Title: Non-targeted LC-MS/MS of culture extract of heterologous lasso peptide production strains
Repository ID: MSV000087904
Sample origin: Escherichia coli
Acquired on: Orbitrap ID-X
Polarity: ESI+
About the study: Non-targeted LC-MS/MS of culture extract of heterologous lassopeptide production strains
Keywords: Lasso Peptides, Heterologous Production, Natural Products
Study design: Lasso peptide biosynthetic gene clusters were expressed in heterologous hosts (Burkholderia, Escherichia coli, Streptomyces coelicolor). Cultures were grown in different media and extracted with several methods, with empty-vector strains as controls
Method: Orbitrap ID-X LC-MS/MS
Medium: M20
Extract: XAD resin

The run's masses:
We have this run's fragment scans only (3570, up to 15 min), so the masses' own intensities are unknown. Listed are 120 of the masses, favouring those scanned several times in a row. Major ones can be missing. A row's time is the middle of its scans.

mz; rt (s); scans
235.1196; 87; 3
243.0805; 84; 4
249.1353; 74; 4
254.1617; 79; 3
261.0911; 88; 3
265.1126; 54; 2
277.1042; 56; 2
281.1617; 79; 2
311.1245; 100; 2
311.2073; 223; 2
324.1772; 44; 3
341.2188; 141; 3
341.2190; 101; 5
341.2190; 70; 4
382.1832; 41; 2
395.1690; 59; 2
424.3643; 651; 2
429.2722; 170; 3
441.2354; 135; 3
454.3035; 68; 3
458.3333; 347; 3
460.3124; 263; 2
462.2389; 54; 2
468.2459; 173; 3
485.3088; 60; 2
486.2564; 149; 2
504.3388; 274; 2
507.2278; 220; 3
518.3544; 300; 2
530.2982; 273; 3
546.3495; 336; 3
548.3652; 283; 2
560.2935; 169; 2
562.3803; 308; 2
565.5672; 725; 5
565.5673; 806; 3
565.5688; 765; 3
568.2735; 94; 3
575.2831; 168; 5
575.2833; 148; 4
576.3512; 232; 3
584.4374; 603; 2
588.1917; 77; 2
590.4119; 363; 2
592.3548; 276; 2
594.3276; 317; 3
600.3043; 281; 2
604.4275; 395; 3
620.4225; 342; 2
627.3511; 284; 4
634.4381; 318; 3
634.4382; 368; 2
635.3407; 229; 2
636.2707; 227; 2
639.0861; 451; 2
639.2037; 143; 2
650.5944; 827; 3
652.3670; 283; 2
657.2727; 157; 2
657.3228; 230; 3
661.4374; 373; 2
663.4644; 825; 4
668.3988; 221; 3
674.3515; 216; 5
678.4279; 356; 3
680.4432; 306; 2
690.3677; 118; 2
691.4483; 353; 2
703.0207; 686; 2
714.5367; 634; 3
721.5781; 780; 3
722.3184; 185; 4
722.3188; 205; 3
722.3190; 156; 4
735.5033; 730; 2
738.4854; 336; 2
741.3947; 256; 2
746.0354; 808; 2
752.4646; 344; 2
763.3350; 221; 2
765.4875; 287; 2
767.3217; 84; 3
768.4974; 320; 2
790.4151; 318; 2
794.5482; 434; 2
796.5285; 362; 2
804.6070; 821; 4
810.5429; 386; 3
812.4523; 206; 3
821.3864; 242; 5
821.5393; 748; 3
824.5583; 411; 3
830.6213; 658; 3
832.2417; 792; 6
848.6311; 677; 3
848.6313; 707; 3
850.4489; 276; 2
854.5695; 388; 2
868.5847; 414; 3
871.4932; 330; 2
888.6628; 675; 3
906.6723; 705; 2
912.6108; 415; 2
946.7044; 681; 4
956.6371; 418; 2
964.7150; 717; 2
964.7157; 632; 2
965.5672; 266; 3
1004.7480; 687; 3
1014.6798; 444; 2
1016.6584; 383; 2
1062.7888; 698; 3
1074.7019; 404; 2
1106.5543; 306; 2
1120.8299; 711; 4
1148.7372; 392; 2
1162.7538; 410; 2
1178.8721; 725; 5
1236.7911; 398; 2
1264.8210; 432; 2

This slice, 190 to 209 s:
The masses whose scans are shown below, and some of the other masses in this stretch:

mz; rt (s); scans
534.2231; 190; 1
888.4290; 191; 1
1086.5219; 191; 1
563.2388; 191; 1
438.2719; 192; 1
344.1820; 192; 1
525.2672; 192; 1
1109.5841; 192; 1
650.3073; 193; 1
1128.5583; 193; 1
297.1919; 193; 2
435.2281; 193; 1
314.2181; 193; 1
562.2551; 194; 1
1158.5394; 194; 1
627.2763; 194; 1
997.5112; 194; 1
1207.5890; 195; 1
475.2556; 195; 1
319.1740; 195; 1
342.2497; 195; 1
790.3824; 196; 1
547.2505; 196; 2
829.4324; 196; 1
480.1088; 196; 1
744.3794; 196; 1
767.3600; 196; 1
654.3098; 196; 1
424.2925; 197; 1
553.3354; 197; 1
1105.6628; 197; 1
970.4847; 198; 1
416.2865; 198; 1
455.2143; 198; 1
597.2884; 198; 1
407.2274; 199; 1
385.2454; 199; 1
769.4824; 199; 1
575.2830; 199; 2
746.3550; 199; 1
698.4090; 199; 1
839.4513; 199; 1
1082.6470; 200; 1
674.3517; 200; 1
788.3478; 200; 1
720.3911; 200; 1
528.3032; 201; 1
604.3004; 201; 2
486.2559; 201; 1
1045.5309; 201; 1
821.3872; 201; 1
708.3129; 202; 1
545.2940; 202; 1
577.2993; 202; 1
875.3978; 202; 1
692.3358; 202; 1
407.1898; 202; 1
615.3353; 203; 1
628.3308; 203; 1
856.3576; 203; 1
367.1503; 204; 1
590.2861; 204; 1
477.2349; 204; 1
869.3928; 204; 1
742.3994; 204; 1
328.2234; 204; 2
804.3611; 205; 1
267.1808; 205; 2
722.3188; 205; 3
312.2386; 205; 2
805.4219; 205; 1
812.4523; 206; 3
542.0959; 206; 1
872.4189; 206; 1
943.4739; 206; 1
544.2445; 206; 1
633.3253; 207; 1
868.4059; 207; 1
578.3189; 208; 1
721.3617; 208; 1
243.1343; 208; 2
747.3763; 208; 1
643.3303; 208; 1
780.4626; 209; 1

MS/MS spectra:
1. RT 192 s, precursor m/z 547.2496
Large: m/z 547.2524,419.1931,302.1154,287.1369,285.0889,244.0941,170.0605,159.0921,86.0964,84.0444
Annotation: By mass alone: 159.0921 C10H11N2+, 86.0964 C5H12N+, 84.0444 C4H6NO+. Often a marker: 159.0921 (tryptophan immonium), 86.0964 (leucine or isoleucine immonium), 84.0444 (glutamate or glutamine fragment); isomers are possible.

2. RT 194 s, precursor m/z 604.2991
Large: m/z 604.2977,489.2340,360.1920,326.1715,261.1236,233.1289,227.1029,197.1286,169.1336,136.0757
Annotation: Likely beta-casochemotide-1, CC(C)C(NC(=O)C1CCCN1C(=O)C(N)Cc1ccc(O)cc1)C(=O)NC(CCC(=O)O)C(=O)N1CCCC1C(=O)O or a close isomer (C29H41N5O9, [M+H]+). Class: Polypeptides.
Fragment ions:
  604.2977 = C29H42N5O9+ precursor
  489.2340 = C24H33N4O7+
  360.1920 = C19H26N3O4+
  326.1715 = C15H24N3O5+
  261.1236 = C14H17N2O3+
  233.1289 = C13H17N2O2+
  227.1029 = C10H15N2O4+
  197.1286 = C10H17N2O2+
  169.1336 = C9H17N2O+
  136.0757 = C8H10NO+

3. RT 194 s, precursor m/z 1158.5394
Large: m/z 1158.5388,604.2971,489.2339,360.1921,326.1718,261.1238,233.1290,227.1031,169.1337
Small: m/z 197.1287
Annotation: By mass alone: 169.1337 C9H17N2O+.

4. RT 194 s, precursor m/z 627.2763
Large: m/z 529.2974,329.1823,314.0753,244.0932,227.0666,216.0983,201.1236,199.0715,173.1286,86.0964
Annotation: C23H44N6O12P+; most likely C23H43N6O12P as [M+H]+. No structure assigned.
Fragment ions:
  529.2974 = C23H41N6O8+ (H3PO4 lost)
  329.1823 = C14H25N4O5+
  314.0753 = C8H17N3O8P+
  244.0932 = C9H14N3O5+
  227.0666 = C9H11N2O5+
  216.0983 = C8H14N3O4+
  201.1236 = C9H17N2O3+
  199.0715 = C8H11N2O4+
  173.1286 = C8H17N2O2+
  86.0964 = C5H12N+

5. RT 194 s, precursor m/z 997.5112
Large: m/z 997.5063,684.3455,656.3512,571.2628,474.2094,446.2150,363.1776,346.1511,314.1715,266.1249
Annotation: C46H69N12O13+; most likely C46H68N12O13 as [M+H]+. No structure assigned.
Possible structures for C46H68N12O13 [M+H]+ (probability):
  CC(C)CC(NC(=O)C1CCCN1C(=O)C(CCC(N)=O)NC(=O)C(Cc1cnc[nH]1)NC(=O)C1CCCN1C(=O)C1CCC(=O)N1)C(=O)N1CCCC1C(=O)N1CCCC1C(=O)NC(C(=O)O)C(C)O (in silico): 8%
  CCC(C)C(NC(=O)C1CCCN1C(=O)C(CCC(N)=O)NC(=O)C(Cc1cnc[nH]1)NC(=O)C1CCCN1C(=O)C1CCC(=O)N1)C(=O)N1CCCC1C(=O)N1CCCC1C(=O)NC(C(=O)O)C(C)O (in silico): 3%
  other: 89%
Fragment ions:
  997.5063 = C46H69N12O13+ precursor
  266.1249 = C11H16N5O3+

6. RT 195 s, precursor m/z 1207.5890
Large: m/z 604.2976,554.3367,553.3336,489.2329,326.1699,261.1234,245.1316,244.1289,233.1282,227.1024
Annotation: The ion is C58H83N10O18+.

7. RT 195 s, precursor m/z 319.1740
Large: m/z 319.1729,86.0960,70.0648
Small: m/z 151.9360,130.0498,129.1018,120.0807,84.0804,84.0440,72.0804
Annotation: By mass alone: 130.0498 C5H8NO3+, 120.0807 C8H10N+, 86.0960 C5H12N+, 84.0804 C5H10N+, 84.0440 C4H6NO+, 72.0804 C4H10N+, 70.0648 C4H8N+. Often a marker: 86.0960 (leucine or isoleucine immonium), 84.0804 (lysine or pipecolate immonium), 84.0440 (glutamate or glutamine fragment); isomers are possible.

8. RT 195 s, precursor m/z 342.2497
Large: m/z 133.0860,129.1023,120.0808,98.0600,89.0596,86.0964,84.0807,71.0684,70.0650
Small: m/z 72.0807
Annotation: Ion formula probably C15H36NO7+. This scan alone may not settle the call.
Fragment ions:
  89.0596 = C4H9O2+

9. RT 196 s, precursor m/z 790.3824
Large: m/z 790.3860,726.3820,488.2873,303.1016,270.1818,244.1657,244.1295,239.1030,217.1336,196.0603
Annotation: Unassigned.

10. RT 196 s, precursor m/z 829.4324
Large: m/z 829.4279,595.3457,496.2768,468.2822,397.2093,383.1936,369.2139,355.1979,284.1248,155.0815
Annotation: Ion formula probably C36H61N8O14+.
Fragment ions:
  829.4279 = C36H61N8O14+ precursor
  155.0815 = C7H11N2O2+

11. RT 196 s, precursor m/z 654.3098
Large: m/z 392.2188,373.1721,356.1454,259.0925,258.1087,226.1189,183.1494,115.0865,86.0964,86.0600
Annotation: C28H44N7O11+; most likely C28H43N7O11 as [M+H]+. No structure assigned. Class: Polypeptides.
Fragment ions:
  392.2188 = C20H30N3O5+
  259.0925 = C10H15N2O6+
  258.1087 = C10H16N3O5+
  226.1189 = C10H16N3O3+
  183.1494 = C10H19N2O+
  115.0865 = C5H11N2O+
  86.0964 = C5H12N+
  86.0600 = C4H8NO+

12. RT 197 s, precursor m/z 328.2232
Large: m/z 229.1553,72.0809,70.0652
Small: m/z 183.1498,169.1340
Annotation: Tentatively Diprotin B, CC(C)CC(NC(=O)C1CCCN1C(=O)C(N)C(C)C)C(=O)O or a related isomer (C16H29N3O4, [M+H]+). Class: Carboxylic acids and derivatives.
Possible structures for C16H29N3O4 [M+H]+ (probability):
  Diprotin B, CC(C)CC(NC(=O)C1CCCN1C(=O)C(N)C(C)C)C(=O)O: 30%
  CCC(C)C(NC(=O)C1CCCN1C(=O)C(N)C(C)C)C(=O)O: 11%
  other: 59%
Fragment ions:
  229.1553 = C11H21N2O3+ (C5H9NO lost)
  169.1340 = C9H17N2O+
  72.0809 = C4H10N+
  70.0652 = C4H8N+

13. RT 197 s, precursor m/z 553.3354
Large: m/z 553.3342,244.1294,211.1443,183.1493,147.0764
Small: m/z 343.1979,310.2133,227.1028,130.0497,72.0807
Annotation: Tentatively CC(C)CC(N)C(=O)N1CCCC1C(=O)NC(C(=O)N1CCCC1C(=O)NC(CCC(N)=O)C(=O)O)C(C)C or a related isomer (C26H44N6O7, [M+H]+).
Fragment ions:
  553.3342 = C26H45N6O7+ precursor
  343.1979 = C15H27N4O5+
  244.1294 = C10H18N3O4+
  227.1028 = C10H15N2O4+
  211.1443 = C11H19N2O2+
  183.1493 = C10H19N2O+
  147.0764 = C5H11N2O3+
  72.0807 = C4H10N+

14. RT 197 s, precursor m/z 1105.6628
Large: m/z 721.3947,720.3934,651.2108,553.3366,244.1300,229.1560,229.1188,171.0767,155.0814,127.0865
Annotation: Comes out with scan 13, and together they fit one molecule, C26H44N6O7, as [M+H]+ there and [2M+H]+ here. That would make the ion C52H89N12O14+.
Possible structures for C26H44N6O7 [2M+H]+ (probability):
  CC(C)CC(N)C(=O)N1CCCC1C(=O)NC(C(=O)N1CCCC1C(=O)NC(CCC(N)=O)C(=O)O)C(C)C: 29%
  CCC(C)C(N)C(=O)N1CCCC1C(=O)NC(C(=O)N1CCCC1C(=O)NC(CCC(N)=O)C(=O)O)C(C)C (in silico): 5%
  other: 66%
Fragment ions:
  651.2108 = C24H31N10O12+
  171.0767 = C7H11N2O3+
  155.0814 = C7H11N2O2+
  127.0865 = C6H11N2O+

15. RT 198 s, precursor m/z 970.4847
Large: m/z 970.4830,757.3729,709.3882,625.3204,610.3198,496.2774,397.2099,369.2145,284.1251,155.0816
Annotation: By mass alone: 155.0816 C7H11N2O2+.

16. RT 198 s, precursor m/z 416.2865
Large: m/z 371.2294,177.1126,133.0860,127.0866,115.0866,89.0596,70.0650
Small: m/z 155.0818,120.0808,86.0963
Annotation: Ion formula probably C18H42NO9+. Class: Organooxygen compounds.
Fragment ions:
  177.1126 = C8H17O4+
  89.0596 = C4H9O2+

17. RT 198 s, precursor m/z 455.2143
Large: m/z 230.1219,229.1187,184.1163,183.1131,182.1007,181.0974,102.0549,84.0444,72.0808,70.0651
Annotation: C20H31N4O8+; most likely C20H30N4O8 as [M+H]+. No structure assigned.
Fragment ions:
  229.1187 = C10H17N2O4+
  183.1131 = C9H15N2O2+
  181.0974 = C9H13N2O2+
  102.0549 = C4H8NO2+
  84.0444 = C4H6NO+
  72.0808 = C4H10N+
  70.0651 = C4H8N+

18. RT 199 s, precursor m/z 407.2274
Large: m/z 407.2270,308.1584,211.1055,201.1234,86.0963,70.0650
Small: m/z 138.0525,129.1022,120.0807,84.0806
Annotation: C18H32N4NaO5+; most likely C18H32N4O5 as [M+Na]+. No structure assigned. Class: Polypeptides.
Possible structures for C18H32N4O5 [M+Na]+ (probability):
  CCC(C)C(N)C(=O)NCC(=O)N1CCCC1C(=O)NC(C(=O)O)C(C)C (in silico): 9%
  CC(C)CC(N)C(=O)NCC(=O)N1CCCC1C(=O)NC(C(=O)O)C(C)C (in silico): 9%
  other: 82%
Fragment ions:
  407.2270 = C18H32N4NaO5+ precursor
  308.1584 = C13H23N3NaO4+ (C5H9NO lost)
  211.1055 = C8H16N2NaO3+
  201.1234 = C9H17N2O3+
  138.0525 = C5H9NNaO2+
  129.1022 = C6H13N2O+
  120.0807 = C8H10N+
  86.0963 = C5H12N+
  84.0806 = C5H10N+
  70.0650 = C4H8N+

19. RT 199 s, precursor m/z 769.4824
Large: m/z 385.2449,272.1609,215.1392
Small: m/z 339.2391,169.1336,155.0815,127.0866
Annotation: Appears at about the same time as scan 18, and together they fit one molecule, C18H32N4O5, as [M+Na]+ there and [2M+H]+ here. So this ion is probably C36H65N8O10+.
Fragment ions:
  215.1392 = C10H19N2O3+
  155.0815 = C7H11N2O2+
  127.0866 = C6H11N2O+

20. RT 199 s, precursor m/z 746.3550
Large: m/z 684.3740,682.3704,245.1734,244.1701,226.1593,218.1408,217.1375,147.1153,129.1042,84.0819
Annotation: C35H52N7O9S+; most likely C35H51N7O9S as [M+H]+. No structure assigned.
Possible structures for C35H51N7O9S [M+H]+ (probability):
  CS(=O)CCC(NC(=O)C1CCC(=O)N1)C(=O)N1CCCC1C(=O)NC(Cc1ccccc1)C(=O)N1CCCC1C(=O)NC(CCCCN)C(=O)O (in silico): 20%
  other: 80%
Fragment ions:
  684.3740 = C34H50N7O8+ (CH2OS lost)
  682.3704 = C35H50N6O8+•
  244.1701 = C16H22NO+
  226.1593 = C16H20N+
  217.1375 = C10H21N2OS+

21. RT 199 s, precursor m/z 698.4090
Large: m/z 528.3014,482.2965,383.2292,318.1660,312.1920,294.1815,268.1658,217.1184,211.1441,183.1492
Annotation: C32H56N7O10+; most likely C32H55N7O10 as [M+H]+. No structure assigned. Class: Polypeptides.
Fragment ions:
  528.3014 = C24H42N5O8+
  318.1660 = C13H24N3O6+
  294.1815 = C15H24N3O3+
  268.1658 = C13H22N3O3+
  217.1184 = C9H17N2O4+
  211.1441 = C11H19N2O2+
  183.1492 = C10H19N2O+

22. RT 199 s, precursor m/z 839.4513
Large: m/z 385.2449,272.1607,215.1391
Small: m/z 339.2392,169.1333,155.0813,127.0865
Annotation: By mass alone: 155.0813 C7H11N2O2+, 127.0865 C6H11N2O+.

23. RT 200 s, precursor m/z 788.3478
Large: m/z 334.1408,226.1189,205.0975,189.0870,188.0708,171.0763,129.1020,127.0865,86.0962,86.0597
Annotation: By mass alone: 171.0763 C7H11N2O3+, 127.0865 C6H11N2O+, 86.0962 C5H12N+, 86.0597 C4H8NO+.

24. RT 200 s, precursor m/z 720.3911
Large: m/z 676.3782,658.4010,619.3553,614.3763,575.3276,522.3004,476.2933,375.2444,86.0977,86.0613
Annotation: Comes out with scan 21, and the two masses fit one molecule, C32H55N7O10, as [M+H]+ there and [M+Na]+ here. The ion is then C32H55N7NaO10+.
Fragment ions:
  676.3782 = C31H53N6NaO9+•
  375.2444 = C25H31N2O+

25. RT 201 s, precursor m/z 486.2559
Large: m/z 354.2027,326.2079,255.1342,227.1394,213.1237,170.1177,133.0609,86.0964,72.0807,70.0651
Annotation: C21H36N5O8+; most likely C21H35N5O8 as [M+H]+. No structure assigned.
Fragment ions:
  354.2027 = C17H28N3O5+
  326.2079 = C16H28N3O4+
  255.1342 = C12H19N2O4+
  227.1394 = C11H19N2O3+
  213.1237 = C10H17N2O3+
  170.1177 = C9H16NO2+
  133.0609 = C4H9N2O3+
  86.0964 = C5H12N+
  72.0807 = C4H10N+
  70.0651 = C4H8N+

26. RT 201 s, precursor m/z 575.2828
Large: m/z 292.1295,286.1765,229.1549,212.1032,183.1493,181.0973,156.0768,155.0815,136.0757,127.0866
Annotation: Ion formula probably C27H39N6O8+.
Fragment ions:
  292.1295 = C14H18N3O4+
  286.1765 = C13H24N3O4+
  229.1549 = C11H21N2O3+
  212.1032 = C9H14N3O3+
  183.1493 = C10H19N2O+
  181.0973 = C9H13N2O2+
  156.0768 = C6H10N3O2+
  155.0815 = C7H11N2O2+
  136.0757 = C8H10NO+
  127.0866 = C6H11N2O+

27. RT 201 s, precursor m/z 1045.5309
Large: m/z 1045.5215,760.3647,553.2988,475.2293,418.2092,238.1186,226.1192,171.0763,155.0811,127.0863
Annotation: By mass alone: 171.0763 C7H11N2O3+.

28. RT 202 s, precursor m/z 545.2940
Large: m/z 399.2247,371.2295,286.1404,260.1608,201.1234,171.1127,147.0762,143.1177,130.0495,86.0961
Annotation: C23H41N6O9+; most likely C23H40N6O9 as [M+H]+. No structure assigned.
Fragment ions:
  399.2247 = C18H31N4O6+
  371.2295 = C17H31N4O5+
  286.1404 = C12H20N3O5+
  260.1608 = C11H22N3O4+
  201.1234 = C9H17N2O3+
  171.1127 = C8H15N2O2+
  147.0762 = C5H11N2O3+
  143.1177 = C7H15N2O+
  130.0495 = C5H8NO3+
  86.0961 = C5H12N+

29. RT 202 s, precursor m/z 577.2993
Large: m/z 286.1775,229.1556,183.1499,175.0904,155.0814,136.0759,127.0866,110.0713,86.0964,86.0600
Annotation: By mass alone: 155.0814 C7H11N2O2+, 136.0759 C8H10NO+, 127.0866 C6H11N2O+, 110.0713 C5H8N3+, 86.0964 C5H12N+, 86.0600 C4H8NO+. Often a marker: 136.0759 (tyrosine immonium), 110.0713 (histidine immonium), 86.0964 (leucine or isoleucine immonium); isomers are possible.

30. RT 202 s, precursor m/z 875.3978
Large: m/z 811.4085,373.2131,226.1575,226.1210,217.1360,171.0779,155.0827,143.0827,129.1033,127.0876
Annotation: Unassigned.

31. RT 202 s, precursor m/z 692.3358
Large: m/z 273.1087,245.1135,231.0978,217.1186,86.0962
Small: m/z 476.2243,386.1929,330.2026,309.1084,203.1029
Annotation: By mass alone: 86.0962 C5H12N+.

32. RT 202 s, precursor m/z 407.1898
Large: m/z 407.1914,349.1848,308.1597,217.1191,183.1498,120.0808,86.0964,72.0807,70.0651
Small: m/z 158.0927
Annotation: By mass alone: 158.0927 C6H12N3O2+, 120.0808 C8H10N+, 86.0964 C5H12N+, 72.0807 C4H10N+, 70.0651 C4H8N+. Often a marker: 86.0964 (leucine or isoleucine immonium), 70.0651 (proline immonium); isomers are possible. Ranked ion formulas (unconfirmed): C14H27N6O8+, score 0.15.

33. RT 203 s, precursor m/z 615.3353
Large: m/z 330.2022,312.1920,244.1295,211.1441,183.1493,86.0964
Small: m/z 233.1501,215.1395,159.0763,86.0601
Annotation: C27H47N6O10+; most likely C27H46N6O10 as [M+H]+. No structure assigned.
Fragment ions:
  330.2022 = C15H28N3O5+
  312.1920 = C15H26N3O4+
  244.1295 = C10H18N3O4+
  215.1395 = C10H19N2O3+
  211.1441 = C11H19N2O2+
  183.1493 = C10H19N2O+
  159.0763 = C6H11N2O3+
  86.0964 = C5H12N+
  86.0601 = C4H8NO+

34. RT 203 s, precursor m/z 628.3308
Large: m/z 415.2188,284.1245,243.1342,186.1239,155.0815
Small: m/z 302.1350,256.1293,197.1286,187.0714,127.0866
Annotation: C27H46N7O10+; most likely C27H45N7O10 as [M+H]+. No structure assigned.
Possible structures for C27H45N7O10 [M+H]+ (probability):
  CCC(C)C(NC(=O)C(CCC(=O)O)NC(=O)CNC(=O)C1CCCN1C(=O)C(NC(=O)C(N)CC(N)=O)C(C)C)C(=O)O (in silico): 8%
  CC(C)CC(NC(=O)C(CCC(=O)O)NC(=O)CNC(=O)C1CCCN1C(=O)C(NC(=O)C(N)CC(N)=O)C(C)C)C(=O)O (in silico): 3%
  other: 89%
Fragment ions:
  415.2188 = C18H31N4O7+
  256.1293 = C11H18N3O4+
  243.1342 = C11H19N2O4+
  197.1286 = C10H17N2O2+
  187.0714 = C7H11N2O4+
  186.1239 = C8H16N3O2+
  155.0815 = C7H11N2O2+
  127.0866 = C6H11N2O+

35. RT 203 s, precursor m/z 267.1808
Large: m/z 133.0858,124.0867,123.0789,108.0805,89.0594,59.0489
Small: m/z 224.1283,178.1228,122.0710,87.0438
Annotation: C12H27O6+; most likely C12H26O6 as [M+H]+. No structure assigned. This scan alone may not settle the call.
Fragment ions:
  89.0594 = C4H9O2+
  87.0438 = C4H7O2+
  59.0489 = C3H7O+

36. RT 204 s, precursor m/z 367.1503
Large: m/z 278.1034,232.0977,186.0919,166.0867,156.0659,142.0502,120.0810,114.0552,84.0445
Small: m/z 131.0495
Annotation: C17H23N2O7+; most likely C17H22N2O7 as [M+H]+. No structure assigned. Class: Carboxylic acids and derivatives.
Possible structures for C17H22N2O7 [M+H]+ (probability):
  COCC(=O)NC(CCC(=O)NC(Cc1ccccc1)C(=O)O)C(=O)O (in silico): 13%
  other: 87%
Fragment ions:
  278.1034 = C14H16NO5+ (C3H7NO2 lost)
  232.0977 = C13H14NO3+
  186.0919 = C12H12NO+
  166.0867 = C9H12NO2+
  156.0659 = C7H10NO3+
  142.0502 = C6H8NO3+
  131.0495 = C9H7O+
  120.0810 = C8H10N+
  114.0552 = C5H8NO2+
  84.0445 = C4H6NO+

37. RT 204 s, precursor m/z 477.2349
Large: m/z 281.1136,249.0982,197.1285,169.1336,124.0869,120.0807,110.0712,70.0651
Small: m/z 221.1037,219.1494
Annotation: C23H33N4O7+; most likely C23H32N4O7 as [M+H]+. No structure assigned. Class: Polypeptides.
Fragment ions:
  281.1136 = C13H17N2O5+
  249.0982 = C11H13N4O3+
  221.1037 = C10H13N4O2+
  219.1494 = C13H19N2O+
  197.1285 = C10H17N2O2+
  169.1336 = C9H17N2O+
  124.0869 = C6H10N3+
  120.0807 = C8H10N+
  110.0712 = C5H8N3+
  70.0651 = C4H8N+

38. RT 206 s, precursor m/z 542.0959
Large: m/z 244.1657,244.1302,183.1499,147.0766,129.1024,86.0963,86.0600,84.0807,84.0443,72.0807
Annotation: By mass alone: 147.0766 C5H11N2O3+, 129.1024 C6H13N2O+, 86.0963 C5H12N+, 86.0600 C4H8NO+, 84.0807 C5H10N+, 84.0443 C4H6NO+, 72.0807 C4H10N+. Often a marker: 86.0963 (leucine or isoleucine immonium), 84.0807 (lysine or pipecolate immonium), 84.0443 (glutamate or glutamine fragment); isomers are possible.

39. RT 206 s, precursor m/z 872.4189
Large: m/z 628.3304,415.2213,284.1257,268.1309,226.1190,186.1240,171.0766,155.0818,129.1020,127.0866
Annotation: Ion formula probably C40H58N9O13+. This ion alone may not settle the call.
Fragment ions:
  284.1257 = C13H14N7O+
  268.1309 = C13H14N7+
  226.1190 = C10H16N3O3+
  186.1240 = C8H16N3O2+
  171.0766 = C7H11N2O3+
  155.0818 = C7H11N2O2+
  129.1020 = C6H13N2O+
  127.0866 = C6H11N2O+

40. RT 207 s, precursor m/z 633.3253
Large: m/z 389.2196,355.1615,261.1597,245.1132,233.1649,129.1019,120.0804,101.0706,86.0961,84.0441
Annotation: C30H45N6O9+; most likely C30H44N6O9 as [M+H]+. No structure assigned. Class: Polypeptides.
Possible structures for C30H44N6O9 [M+H]+ (probability):
  CC(C)CC(NC(=O)C(N)Cc1ccccc1)C(=O)NC(CCC(N)=O)C(=O)N1CCCC1C(=O)NC(CCC(=O)O)C(=O)O (in silico): 19%
  other: 81%
Fragment ions:
  389.2196 = C20H29N4O4+
  355.1615 = C15H23N4O6+
  261.1597 = C15H21N2O2+
  245.1132 = C10H17N2O5+
  233.1649 = C14H21N2O+
  129.1019 = C6H13N2O+
  120.0804 = C8H10N+
  101.0706 = C4H9N2O+
  86.0961 = C5H12N+
  84.0441 = C4H6NO+

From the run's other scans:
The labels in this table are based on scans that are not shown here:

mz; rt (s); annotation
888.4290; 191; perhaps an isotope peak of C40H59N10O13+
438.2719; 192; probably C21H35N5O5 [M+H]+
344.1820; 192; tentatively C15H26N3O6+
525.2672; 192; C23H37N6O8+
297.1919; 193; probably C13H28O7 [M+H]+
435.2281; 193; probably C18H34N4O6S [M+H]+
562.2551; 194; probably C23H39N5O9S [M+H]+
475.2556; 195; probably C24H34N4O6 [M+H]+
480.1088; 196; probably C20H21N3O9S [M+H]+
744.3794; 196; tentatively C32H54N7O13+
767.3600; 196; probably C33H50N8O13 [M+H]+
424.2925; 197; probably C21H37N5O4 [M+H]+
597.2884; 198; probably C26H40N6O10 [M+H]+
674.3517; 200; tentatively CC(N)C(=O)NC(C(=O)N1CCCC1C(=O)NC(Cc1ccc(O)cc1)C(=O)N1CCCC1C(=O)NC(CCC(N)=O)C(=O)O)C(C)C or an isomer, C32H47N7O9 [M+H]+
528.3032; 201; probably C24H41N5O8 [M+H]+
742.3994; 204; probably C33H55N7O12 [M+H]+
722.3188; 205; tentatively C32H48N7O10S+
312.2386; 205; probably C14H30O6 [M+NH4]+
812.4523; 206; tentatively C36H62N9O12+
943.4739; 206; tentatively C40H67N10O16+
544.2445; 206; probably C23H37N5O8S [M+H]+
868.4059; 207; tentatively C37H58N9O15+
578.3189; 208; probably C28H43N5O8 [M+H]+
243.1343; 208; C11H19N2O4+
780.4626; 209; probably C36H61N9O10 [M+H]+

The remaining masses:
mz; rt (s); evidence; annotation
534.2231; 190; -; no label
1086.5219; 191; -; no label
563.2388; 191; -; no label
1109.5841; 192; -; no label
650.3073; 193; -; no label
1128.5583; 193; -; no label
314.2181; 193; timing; probably [M+NH4]+ of the molecule that gives 297.1919 (C13H28O7)
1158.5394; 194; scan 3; no label
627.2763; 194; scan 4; probably C23H43N6O12P [M+H]+
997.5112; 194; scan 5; probably C46H68N12O13 [M+H]+
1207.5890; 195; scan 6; probably C58H83N10O18+
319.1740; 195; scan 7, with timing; probably [M+Na]+ of the molecule that gives 297.1919 (C13H28O7)
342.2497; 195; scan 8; tentatively C15H36NO7+
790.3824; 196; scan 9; no label
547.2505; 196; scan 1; no label
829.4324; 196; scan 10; tentatively C36H61N8O14+
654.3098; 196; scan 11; probably C28H43N7O11 [M+H]+
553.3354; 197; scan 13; tentatively CC(C)CC(N)C(=O)N1CCCC1C(=O)NC(C(=O)N1CCCC1C(=O)NC(CCC(N)=O)C(=O)O)C(C)C or an isomer, C26H44N6O7 [M+H]+
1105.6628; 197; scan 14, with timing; probably [2M+H]+ of the molecule that gives 553.3354 (C26H44N6O7)
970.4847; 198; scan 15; no label
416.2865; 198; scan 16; tentatively C18H42NO9+
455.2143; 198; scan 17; probably C20H30N4O8 [M+H]+
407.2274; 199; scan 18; probably C18H32N4O5 [M+Na]+
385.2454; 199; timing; probably [M+H]+ of the molecule that gives 407.2274 (C18H32N4O5)
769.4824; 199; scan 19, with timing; probably [2M+H]+ of the molecule that gives 407.2274 (C18H32N4O5)
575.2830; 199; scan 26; tentatively C27H39N6O8+
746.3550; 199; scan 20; probably C35H51N7O9S [M+H]+
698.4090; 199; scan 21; probably C32H55N7O10 [M+H]+
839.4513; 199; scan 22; no label
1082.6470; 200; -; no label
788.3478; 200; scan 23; no label
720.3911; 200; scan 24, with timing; probably [M+Na]+ of the molecule that gives 698.4090 (C32H55N7O10)
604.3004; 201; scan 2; likely beta-casochemotide-1 or an isomer, C29H41N5O9 [M+H]+
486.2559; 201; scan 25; probably C21H35N5O8 [M+H]+
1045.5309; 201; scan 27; no label
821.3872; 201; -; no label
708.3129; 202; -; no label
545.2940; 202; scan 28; probably C23H40N6O9 [M+H]+
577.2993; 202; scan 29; no label
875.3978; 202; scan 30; no label
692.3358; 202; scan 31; no label
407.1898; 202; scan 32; no label
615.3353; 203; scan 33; probably C27H46N6O10 [M+H]+
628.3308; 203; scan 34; probably C27H45N7O10 [M+H]+
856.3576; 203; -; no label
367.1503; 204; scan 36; probably C17H22N2O7 [M+H]+
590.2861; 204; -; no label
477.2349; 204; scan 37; probably C23H32N4O7 [M+H]+
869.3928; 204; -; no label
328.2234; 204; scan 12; tentatively Diprotin B or an isomer, C16H29N3O4 [M+H]+
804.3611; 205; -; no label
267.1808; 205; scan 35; probably C12H26O6 [M+H]+
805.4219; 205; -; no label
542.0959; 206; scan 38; no label
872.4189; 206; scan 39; tentatively C40H58N9O13+
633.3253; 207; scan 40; probably C30H44N6O9 [M+H]+
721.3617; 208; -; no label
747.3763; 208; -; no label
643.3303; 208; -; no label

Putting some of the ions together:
- At 193 s, 3 masses probably come from one molecule, C13H28O7: 297.1919 [M+H]+, 319.1740 [M+Na]+ and 314.2181 [M+NH4]+.
- At 197 s, 2 masses probably come from one molecule, tentatively CC(C)CC(N)C(=O)N1CCCC1C(=O)NC(C(=O)N1CCCC1C(=O)NC(CCC(N)=O)C(=O)O)C(C)C or an isomer (C26H44N6O7): 553.3354 [M+H]+ and 1105.6628 [2M+H]+.
- At 199 s, 3 masses probably come from one molecule, C18H32N4O5: 407.2274 [M+Na]+, 385.2454 [M+H]+ and 769.4824 [2M+H]+.
- At 199 s, 2 masses probably come from one molecule, C32H55N7O10: 698.4090 [M+H]+ and 720.3911 [M+Na]+.